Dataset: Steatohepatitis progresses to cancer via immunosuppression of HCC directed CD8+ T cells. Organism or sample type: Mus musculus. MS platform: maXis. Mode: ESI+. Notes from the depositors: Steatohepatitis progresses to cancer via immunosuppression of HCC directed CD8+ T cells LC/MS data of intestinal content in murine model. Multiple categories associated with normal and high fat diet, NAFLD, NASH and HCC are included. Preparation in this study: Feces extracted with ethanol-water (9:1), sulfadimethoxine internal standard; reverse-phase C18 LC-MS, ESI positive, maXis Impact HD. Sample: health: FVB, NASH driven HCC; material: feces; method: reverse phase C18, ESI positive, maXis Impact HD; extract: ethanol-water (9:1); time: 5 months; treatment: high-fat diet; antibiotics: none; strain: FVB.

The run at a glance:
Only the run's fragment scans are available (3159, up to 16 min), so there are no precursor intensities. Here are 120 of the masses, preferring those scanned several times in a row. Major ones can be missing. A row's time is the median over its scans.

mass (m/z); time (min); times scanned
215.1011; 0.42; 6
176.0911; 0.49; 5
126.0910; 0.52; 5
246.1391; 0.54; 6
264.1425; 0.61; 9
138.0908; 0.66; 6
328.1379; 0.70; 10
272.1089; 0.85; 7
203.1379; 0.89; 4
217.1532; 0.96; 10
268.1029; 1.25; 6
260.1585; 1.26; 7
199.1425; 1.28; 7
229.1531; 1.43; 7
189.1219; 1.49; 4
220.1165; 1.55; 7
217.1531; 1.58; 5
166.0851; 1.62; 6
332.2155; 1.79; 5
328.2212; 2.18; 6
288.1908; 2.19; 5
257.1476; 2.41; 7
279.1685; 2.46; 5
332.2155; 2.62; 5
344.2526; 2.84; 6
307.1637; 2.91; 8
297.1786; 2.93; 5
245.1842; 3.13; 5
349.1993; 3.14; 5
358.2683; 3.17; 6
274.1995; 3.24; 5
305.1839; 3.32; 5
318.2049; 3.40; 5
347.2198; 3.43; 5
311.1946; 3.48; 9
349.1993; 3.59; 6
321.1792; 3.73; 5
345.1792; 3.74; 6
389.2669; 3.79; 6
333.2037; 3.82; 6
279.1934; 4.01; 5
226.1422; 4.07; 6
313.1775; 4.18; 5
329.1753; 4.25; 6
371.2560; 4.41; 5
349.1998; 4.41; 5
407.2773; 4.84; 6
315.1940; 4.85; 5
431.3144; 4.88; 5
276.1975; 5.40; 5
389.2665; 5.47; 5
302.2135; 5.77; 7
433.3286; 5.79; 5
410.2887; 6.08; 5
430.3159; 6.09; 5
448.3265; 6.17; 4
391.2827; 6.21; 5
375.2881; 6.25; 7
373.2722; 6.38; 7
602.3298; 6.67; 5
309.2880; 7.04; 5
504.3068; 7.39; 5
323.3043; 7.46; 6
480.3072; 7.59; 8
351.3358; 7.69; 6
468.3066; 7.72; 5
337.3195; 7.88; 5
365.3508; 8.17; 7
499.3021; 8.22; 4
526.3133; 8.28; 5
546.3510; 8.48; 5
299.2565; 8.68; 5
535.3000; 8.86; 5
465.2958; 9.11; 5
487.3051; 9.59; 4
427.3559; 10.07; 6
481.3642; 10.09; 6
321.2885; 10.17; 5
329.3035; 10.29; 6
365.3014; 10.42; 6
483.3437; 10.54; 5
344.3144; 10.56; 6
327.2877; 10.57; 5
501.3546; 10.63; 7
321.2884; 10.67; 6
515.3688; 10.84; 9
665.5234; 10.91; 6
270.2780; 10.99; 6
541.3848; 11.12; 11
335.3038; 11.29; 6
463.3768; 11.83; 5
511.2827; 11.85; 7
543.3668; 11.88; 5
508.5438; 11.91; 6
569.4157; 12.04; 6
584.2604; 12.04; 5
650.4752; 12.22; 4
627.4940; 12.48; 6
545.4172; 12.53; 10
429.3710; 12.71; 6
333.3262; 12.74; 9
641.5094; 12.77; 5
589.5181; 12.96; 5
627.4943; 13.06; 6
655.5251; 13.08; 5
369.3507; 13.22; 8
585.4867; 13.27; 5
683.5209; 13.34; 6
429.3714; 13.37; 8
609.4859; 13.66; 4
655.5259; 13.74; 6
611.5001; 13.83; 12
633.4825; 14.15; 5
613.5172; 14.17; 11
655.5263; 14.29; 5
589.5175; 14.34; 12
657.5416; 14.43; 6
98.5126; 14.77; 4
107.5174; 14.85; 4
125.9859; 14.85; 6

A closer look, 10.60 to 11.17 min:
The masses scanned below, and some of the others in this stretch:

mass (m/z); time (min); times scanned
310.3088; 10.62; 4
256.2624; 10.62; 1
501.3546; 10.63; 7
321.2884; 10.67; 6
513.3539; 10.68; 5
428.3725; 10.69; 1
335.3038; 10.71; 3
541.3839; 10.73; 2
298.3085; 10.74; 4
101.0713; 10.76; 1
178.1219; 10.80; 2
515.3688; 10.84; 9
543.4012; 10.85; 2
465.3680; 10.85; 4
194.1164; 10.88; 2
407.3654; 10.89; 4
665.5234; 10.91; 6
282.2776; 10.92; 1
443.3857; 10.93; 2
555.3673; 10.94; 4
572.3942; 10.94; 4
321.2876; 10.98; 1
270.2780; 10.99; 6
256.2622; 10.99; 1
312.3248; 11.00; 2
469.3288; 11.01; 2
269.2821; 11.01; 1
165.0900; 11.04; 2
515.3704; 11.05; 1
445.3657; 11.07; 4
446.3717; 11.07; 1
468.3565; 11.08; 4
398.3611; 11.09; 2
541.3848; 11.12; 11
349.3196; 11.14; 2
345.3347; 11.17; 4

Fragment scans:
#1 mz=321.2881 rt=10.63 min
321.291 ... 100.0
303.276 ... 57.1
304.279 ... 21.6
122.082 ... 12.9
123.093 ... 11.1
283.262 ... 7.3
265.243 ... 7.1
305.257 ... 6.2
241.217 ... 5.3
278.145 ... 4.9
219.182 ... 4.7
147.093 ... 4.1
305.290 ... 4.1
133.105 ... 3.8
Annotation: Ion formula probably C20H37N2O+. A better scan would help confirm this.
Annotated peaks: m/z 321.291 precursor | m/z 305.257 C19H33N2O+ (loss of CH4) | m/z 303.276 C20H35N2+ (loss of H2O)

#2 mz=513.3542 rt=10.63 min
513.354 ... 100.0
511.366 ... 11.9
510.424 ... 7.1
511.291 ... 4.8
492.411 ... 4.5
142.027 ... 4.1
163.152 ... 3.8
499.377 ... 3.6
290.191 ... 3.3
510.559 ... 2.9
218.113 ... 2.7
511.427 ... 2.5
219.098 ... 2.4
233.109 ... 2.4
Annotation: Ion formula probably C30H50NaO5+. A better scan would help confirm this.

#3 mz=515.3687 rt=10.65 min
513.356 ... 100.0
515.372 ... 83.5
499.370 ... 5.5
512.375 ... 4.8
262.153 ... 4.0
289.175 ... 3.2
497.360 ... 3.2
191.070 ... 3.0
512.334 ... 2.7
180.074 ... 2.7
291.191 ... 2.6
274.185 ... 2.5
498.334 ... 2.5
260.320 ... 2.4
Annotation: Ion formula probably C30H52NaO5+. A better scan would help confirm this.

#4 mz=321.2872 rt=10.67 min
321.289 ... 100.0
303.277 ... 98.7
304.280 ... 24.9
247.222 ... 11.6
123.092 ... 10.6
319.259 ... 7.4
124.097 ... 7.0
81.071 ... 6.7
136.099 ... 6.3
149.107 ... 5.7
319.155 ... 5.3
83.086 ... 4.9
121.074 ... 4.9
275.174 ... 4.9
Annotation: Ion formula probably C20H37N2O+. A better scan would help confirm this.
Annotated peaks: m/z 321.289 precursor | m/z 303.277 C20H35N2+ (loss of H2O) | m/z 149.107 C9H13N2+ (loss of C11H24O) | m/z 123.092 C7H11N2+ (loss of C13H26O) | m/z 83.086 C6H11+

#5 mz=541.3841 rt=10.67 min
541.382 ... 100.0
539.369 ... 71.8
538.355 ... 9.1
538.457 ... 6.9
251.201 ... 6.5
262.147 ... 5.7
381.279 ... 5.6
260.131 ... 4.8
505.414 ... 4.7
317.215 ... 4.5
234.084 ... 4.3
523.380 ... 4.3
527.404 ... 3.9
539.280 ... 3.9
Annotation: Ion formula probably C34H53O5+. A better scan would help confirm this.

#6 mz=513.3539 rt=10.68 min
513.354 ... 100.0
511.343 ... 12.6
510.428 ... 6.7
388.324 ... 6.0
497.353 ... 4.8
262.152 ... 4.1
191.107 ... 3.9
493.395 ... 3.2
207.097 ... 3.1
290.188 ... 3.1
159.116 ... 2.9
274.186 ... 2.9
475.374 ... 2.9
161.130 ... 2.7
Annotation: Ion formula probably C30H50NaO5+. A better scan would help confirm this.

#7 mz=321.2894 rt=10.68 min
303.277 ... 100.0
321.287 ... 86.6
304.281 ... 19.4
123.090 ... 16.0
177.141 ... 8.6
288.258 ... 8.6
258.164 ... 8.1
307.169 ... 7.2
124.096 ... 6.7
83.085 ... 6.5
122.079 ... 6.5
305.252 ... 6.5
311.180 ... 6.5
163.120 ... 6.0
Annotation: Ion formula probably C20H37N2O+. A better scan would help confirm this.
Annotated peaks: m/z 321.287 precursor | m/z 303.277 C20H35N2+ (loss of H2O) | m/z 123.090 C7H11N2+ (loss of C13H26O) | m/z 83.085 C6H11+

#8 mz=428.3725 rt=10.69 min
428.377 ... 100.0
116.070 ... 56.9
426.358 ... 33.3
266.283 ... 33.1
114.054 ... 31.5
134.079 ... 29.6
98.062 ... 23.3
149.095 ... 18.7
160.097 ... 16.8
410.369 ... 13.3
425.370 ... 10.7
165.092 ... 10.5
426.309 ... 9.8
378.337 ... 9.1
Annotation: Formula candidates: C25H50NO4+, score 0.72. The first would be C25H49NO4 as [M+H]+. Assuming C25H50NO4+: peaks explained: 378.337 C24H44NO2+, 266.283 C18H36N+, 165.092 C10H13O2+, 160.097 C7H14NO3+, 149.095 C10H13O+, 116.070 C5H10NO2+, 114.054 C5H8NO2+.

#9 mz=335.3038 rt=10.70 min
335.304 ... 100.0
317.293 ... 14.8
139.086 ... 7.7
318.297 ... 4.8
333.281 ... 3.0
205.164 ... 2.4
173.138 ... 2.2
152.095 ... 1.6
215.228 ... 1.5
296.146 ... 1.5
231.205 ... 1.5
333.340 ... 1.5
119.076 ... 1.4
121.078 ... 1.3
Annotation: Ion formula probably C21H39N2O+. A better scan would help confirm this.
Annotated peaks: m/z 335.304 precursor | m/z 317.293 C21H37N2+ (loss of H2O) | m/z 139.086 C7H11N2O+ (loss of C14H28)

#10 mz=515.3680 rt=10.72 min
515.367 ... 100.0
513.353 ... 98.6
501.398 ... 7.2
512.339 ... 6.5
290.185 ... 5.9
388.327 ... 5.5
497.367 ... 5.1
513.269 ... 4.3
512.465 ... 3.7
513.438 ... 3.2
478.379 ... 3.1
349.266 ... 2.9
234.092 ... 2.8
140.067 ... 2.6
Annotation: Ion formula probably C30H52NaO5+. A better scan would help confirm this.

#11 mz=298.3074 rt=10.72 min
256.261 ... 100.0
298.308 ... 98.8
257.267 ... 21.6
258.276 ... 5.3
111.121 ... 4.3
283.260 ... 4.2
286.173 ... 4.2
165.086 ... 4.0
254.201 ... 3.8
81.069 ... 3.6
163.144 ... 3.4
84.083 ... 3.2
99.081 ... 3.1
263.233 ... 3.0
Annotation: Likely formula C19H39NO ([M+H]+, ion C19H40NO+). Likely class: Fatty Acyls. A better scan would help confirm this.
Annotated peaks: m/z 298.308 precursor | m/z 258.276 C16H36NO+ (loss of C3H4) | m/z 256.261 C16H34NO+ (loss of C3H6)

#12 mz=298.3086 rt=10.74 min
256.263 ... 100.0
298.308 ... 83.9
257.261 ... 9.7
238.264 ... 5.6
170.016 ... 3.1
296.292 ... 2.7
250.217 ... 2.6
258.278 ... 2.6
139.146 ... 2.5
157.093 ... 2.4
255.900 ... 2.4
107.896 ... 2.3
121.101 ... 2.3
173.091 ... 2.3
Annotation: Likely formula C19H39NO ([M+H]+, ion C19H40NO+). Likely class: Fatty Acyls. A better scan would help confirm this.
Annotated peaks: m/z 298.308 precursor | m/z 256.263 C16H34NO+ (loss of C3H6)

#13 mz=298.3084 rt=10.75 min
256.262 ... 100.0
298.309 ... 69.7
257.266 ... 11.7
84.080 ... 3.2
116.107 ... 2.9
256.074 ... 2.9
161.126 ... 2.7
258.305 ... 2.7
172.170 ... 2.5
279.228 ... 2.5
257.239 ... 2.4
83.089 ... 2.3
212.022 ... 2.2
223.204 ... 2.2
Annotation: Likely formula C19H39NO ([M+H]+, ion C19H40NO+). Likely class: Fatty Acyls. A better scan would help confirm this.
Annotated peaks: m/z 298.309 precursor | m/z 256.262 C16H34NO+ (loss of C3H6)

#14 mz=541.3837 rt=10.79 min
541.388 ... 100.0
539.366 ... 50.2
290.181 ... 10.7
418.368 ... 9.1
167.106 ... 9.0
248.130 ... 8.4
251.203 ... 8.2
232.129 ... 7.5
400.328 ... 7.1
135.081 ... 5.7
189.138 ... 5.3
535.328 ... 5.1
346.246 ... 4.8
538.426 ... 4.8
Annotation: Ion formula probably C34H53O5+. A better scan would help confirm this.

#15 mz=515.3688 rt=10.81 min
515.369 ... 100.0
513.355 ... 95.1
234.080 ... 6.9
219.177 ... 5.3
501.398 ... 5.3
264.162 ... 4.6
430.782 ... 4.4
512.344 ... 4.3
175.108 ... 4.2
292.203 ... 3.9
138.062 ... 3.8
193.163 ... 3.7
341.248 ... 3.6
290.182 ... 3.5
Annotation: Ion formula probably C30H52NaO5+. A better scan would help confirm this.

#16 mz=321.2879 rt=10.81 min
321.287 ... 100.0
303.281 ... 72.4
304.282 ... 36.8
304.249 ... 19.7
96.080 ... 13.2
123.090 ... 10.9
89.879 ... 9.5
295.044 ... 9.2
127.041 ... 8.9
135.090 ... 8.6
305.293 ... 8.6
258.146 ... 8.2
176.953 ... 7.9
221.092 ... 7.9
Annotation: Ion formula probably C20H37N2O+.

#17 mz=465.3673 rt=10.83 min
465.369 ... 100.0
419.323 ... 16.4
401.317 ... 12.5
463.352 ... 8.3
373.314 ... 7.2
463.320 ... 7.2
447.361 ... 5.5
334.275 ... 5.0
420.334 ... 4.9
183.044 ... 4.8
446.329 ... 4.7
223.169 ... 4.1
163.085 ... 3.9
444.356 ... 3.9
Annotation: Ion formula probably C30H50NaO2+. Another ion of the same compound would help confirm this.

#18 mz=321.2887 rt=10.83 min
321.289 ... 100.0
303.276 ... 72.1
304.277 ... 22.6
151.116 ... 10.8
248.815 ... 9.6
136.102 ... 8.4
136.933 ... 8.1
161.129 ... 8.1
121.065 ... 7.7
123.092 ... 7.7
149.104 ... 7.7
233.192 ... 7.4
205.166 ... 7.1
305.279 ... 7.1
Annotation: Ion formula probably C20H37N2O+.
Possible structures for C20H36N2O [M+H]+ (probability): 17-(1H-imidazol-2-yl)heptadec-9-en-7-ol, CCCCCCC(O)CC=CCCCCCCCc1ncc[nH]1: 0.09 | 1-(1H-imidazol-2-yl)heptadec-11-en-8-ol, CCCCCC=CCCC(O)CCCCCCCc1ncc[nH]1: 0.05 | something else: 0.86
Annotated peaks: m/z 321.289 precursor | m/z 303.276 C20H35N2+ (loss of H2O) | m/z 123.092 C7H11N2+ (loss of C13H26O) | m/z 121.065 C8H9O+

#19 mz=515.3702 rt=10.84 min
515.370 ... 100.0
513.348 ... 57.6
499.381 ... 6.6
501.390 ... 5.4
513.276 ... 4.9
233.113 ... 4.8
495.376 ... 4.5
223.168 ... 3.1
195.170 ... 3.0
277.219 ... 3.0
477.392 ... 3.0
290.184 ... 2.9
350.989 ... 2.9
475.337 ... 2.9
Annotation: Ion formula probably C30H52NaO5+. A better scan would help confirm this.

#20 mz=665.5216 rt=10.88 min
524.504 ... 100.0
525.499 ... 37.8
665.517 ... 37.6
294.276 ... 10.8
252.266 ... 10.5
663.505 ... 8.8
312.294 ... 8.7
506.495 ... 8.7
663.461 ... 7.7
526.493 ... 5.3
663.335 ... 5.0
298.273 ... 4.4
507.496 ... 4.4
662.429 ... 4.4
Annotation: Likely formula C35H73N2O7P ([M+H]+, ion C35H74N2O7P+). Likely class: Organic phosphoric acids and derivatives.
Annotated peaks: m/z 665.517 precursor | m/z 525.499 C32H65N2O3+ (loss of C3H9O4P) | m/z 524.504 C33H66NO3+ (loss of C2H8NO4P) | m/z 298.273 C18H36NO2+ | m/z 294.276 C19H36NO+ | m/z 252.266 C17H34N+

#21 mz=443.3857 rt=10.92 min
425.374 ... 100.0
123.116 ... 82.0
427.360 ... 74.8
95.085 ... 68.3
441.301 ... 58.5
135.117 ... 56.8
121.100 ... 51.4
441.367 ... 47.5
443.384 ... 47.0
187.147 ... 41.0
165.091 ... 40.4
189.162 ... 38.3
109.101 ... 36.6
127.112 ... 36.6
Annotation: Likely formula C30H50O2 ([M+H]+, ion C30H51O2+).
Annotated peaks: m/z 443.384 precursor | m/z 425.374 C30H49O+ (loss of H2O) | m/z 189.162 C14H21+ | m/z 187.147 C14H19+ | m/z 165.091 C10H13O2+ | m/z 135.117 C10H15+ | m/z 127.112 C8H15O+ | m/z 123.116 C9H15+ | m/z 121.100 C9H13+ | m/z 109.101 C8H13+ | m/z 95.085 C7H11+

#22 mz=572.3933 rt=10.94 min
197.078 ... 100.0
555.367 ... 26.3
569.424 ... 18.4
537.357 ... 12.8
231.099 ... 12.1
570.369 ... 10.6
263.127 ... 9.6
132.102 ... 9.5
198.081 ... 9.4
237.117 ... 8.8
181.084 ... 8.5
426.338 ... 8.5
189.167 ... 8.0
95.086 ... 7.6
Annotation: Ion formula probably C34H54NO6+. Much of the strong signal is not assigned to this ion.

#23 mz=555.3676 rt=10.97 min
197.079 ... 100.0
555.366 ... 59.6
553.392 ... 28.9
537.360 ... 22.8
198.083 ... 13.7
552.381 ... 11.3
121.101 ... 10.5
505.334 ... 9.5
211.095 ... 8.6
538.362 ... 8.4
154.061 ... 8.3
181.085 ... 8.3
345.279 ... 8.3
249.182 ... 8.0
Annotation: Ion formula probably C34H51O6+.
Annotated peaks: m/z 555.366 precursor | m/z 537.360 C34H49O5+ (loss of H2O) | m/z 345.279 C23H37O2+ | m/z 249.182 C16H25O2+ | m/z 211.095 C11H15O4+ | m/z 197.079 C10H13O4+ | m/z 181.085 C10H13O3+ | m/z 121.101 C9H13+

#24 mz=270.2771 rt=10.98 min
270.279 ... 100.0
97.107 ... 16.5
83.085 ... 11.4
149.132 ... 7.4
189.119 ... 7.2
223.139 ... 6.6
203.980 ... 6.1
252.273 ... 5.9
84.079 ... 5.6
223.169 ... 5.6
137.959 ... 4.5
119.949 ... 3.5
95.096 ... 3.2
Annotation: Ion formula probably C17H36NO+. A better scan would help confirm this.

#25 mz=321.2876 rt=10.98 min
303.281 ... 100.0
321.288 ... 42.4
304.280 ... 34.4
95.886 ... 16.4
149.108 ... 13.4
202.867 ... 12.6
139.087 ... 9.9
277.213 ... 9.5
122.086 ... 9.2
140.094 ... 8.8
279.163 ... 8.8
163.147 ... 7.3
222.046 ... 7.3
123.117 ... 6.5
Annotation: Ion formula probably C20H37N2O+. A better scan would help confirm this.

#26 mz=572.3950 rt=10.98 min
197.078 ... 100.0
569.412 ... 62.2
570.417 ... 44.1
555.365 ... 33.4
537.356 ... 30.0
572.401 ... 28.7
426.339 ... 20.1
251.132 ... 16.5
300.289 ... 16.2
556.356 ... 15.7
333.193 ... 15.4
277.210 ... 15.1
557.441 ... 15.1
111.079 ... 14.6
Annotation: Ion formula probably C34H54NO6+. Another ion of the same compound would help confirm this.

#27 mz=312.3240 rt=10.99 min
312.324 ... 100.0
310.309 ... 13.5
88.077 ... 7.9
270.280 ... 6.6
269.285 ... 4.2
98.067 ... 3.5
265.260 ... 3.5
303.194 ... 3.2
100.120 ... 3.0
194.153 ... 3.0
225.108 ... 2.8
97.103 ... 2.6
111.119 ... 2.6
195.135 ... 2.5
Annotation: Ion formula probably C20H42NO+.

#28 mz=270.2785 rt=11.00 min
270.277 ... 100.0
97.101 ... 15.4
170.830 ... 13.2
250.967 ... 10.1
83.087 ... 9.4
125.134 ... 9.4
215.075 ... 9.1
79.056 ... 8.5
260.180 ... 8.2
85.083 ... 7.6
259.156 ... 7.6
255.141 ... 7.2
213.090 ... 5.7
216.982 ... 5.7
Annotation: Ion formula probably C17H36NO+.

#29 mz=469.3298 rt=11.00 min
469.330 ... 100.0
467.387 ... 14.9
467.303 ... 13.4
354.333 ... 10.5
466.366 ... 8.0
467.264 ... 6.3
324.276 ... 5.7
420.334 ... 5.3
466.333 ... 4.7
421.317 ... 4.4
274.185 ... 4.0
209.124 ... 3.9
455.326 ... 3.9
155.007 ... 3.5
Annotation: Unknown.

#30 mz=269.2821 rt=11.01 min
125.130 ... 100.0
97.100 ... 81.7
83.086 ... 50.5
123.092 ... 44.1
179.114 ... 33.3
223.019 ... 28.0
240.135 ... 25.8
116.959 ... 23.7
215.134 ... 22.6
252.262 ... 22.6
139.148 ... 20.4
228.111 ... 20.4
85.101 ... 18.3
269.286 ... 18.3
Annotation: Ion formula C18H37O+; adduct and structure open. Much of the strong signal is not assigned to this ion.

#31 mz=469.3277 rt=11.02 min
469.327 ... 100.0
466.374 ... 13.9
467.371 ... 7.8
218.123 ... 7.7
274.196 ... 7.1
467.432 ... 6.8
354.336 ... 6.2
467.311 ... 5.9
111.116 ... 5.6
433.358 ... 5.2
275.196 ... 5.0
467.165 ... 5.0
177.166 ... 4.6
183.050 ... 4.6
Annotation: Ion formula probably C30H45O4+.

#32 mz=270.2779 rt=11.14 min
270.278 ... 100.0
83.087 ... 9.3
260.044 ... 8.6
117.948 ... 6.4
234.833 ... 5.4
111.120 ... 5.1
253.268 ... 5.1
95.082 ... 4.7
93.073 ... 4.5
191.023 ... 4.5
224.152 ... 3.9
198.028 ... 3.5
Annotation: Ion formula probably C17H36NO+. A better scan would help confirm this.

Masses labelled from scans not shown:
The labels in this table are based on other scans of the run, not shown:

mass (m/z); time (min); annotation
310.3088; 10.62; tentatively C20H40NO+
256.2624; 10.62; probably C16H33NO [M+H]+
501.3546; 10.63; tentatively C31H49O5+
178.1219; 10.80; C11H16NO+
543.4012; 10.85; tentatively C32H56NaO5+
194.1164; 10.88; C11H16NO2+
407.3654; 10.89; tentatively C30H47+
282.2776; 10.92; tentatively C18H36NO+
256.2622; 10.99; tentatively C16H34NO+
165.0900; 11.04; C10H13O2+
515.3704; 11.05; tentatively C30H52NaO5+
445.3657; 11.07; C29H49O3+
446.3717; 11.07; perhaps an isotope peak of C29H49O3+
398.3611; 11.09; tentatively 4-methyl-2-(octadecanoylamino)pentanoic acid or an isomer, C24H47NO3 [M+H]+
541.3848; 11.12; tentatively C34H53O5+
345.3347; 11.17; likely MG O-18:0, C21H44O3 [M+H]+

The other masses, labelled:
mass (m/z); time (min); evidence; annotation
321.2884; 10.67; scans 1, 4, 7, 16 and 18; tentatively C20H37N2O+
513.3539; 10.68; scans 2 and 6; tentatively C30H50NaO5+
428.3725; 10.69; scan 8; no label
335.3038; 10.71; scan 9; tentatively C21H39N2O+
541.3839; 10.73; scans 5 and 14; tentatively C34H53O5+
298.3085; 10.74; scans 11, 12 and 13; probably C19H39NO [M+H]+
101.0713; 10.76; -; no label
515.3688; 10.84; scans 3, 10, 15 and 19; tentatively C30H52NaO5+
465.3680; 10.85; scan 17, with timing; probably [M+Na]+ of the molecule that gives 443.3857 (C30H50O2)
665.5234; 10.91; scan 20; probably C35H73N2O7P [M+H]+
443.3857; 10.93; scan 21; probably C30H50O2 [M+H]+
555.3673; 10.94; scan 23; tentatively C34H51O6+
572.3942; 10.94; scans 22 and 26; tentatively C34H54NO6+ (the spectrum may be mixed)
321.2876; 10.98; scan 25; tentatively C20H37N2O+
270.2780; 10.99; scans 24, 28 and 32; tentatively C17H36NO+
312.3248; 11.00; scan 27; tentatively C20H42NO+
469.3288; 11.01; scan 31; tentatively C30H45O4+
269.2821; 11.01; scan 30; probably C18H37O+ (the spectrum may be mixed)
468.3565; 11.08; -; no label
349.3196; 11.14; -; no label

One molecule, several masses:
- At 10.93 min, 2 masses probably come from one molecule, C30H50O2: 443.3857 [M+H]+ and 465.3680 [M+Na]+.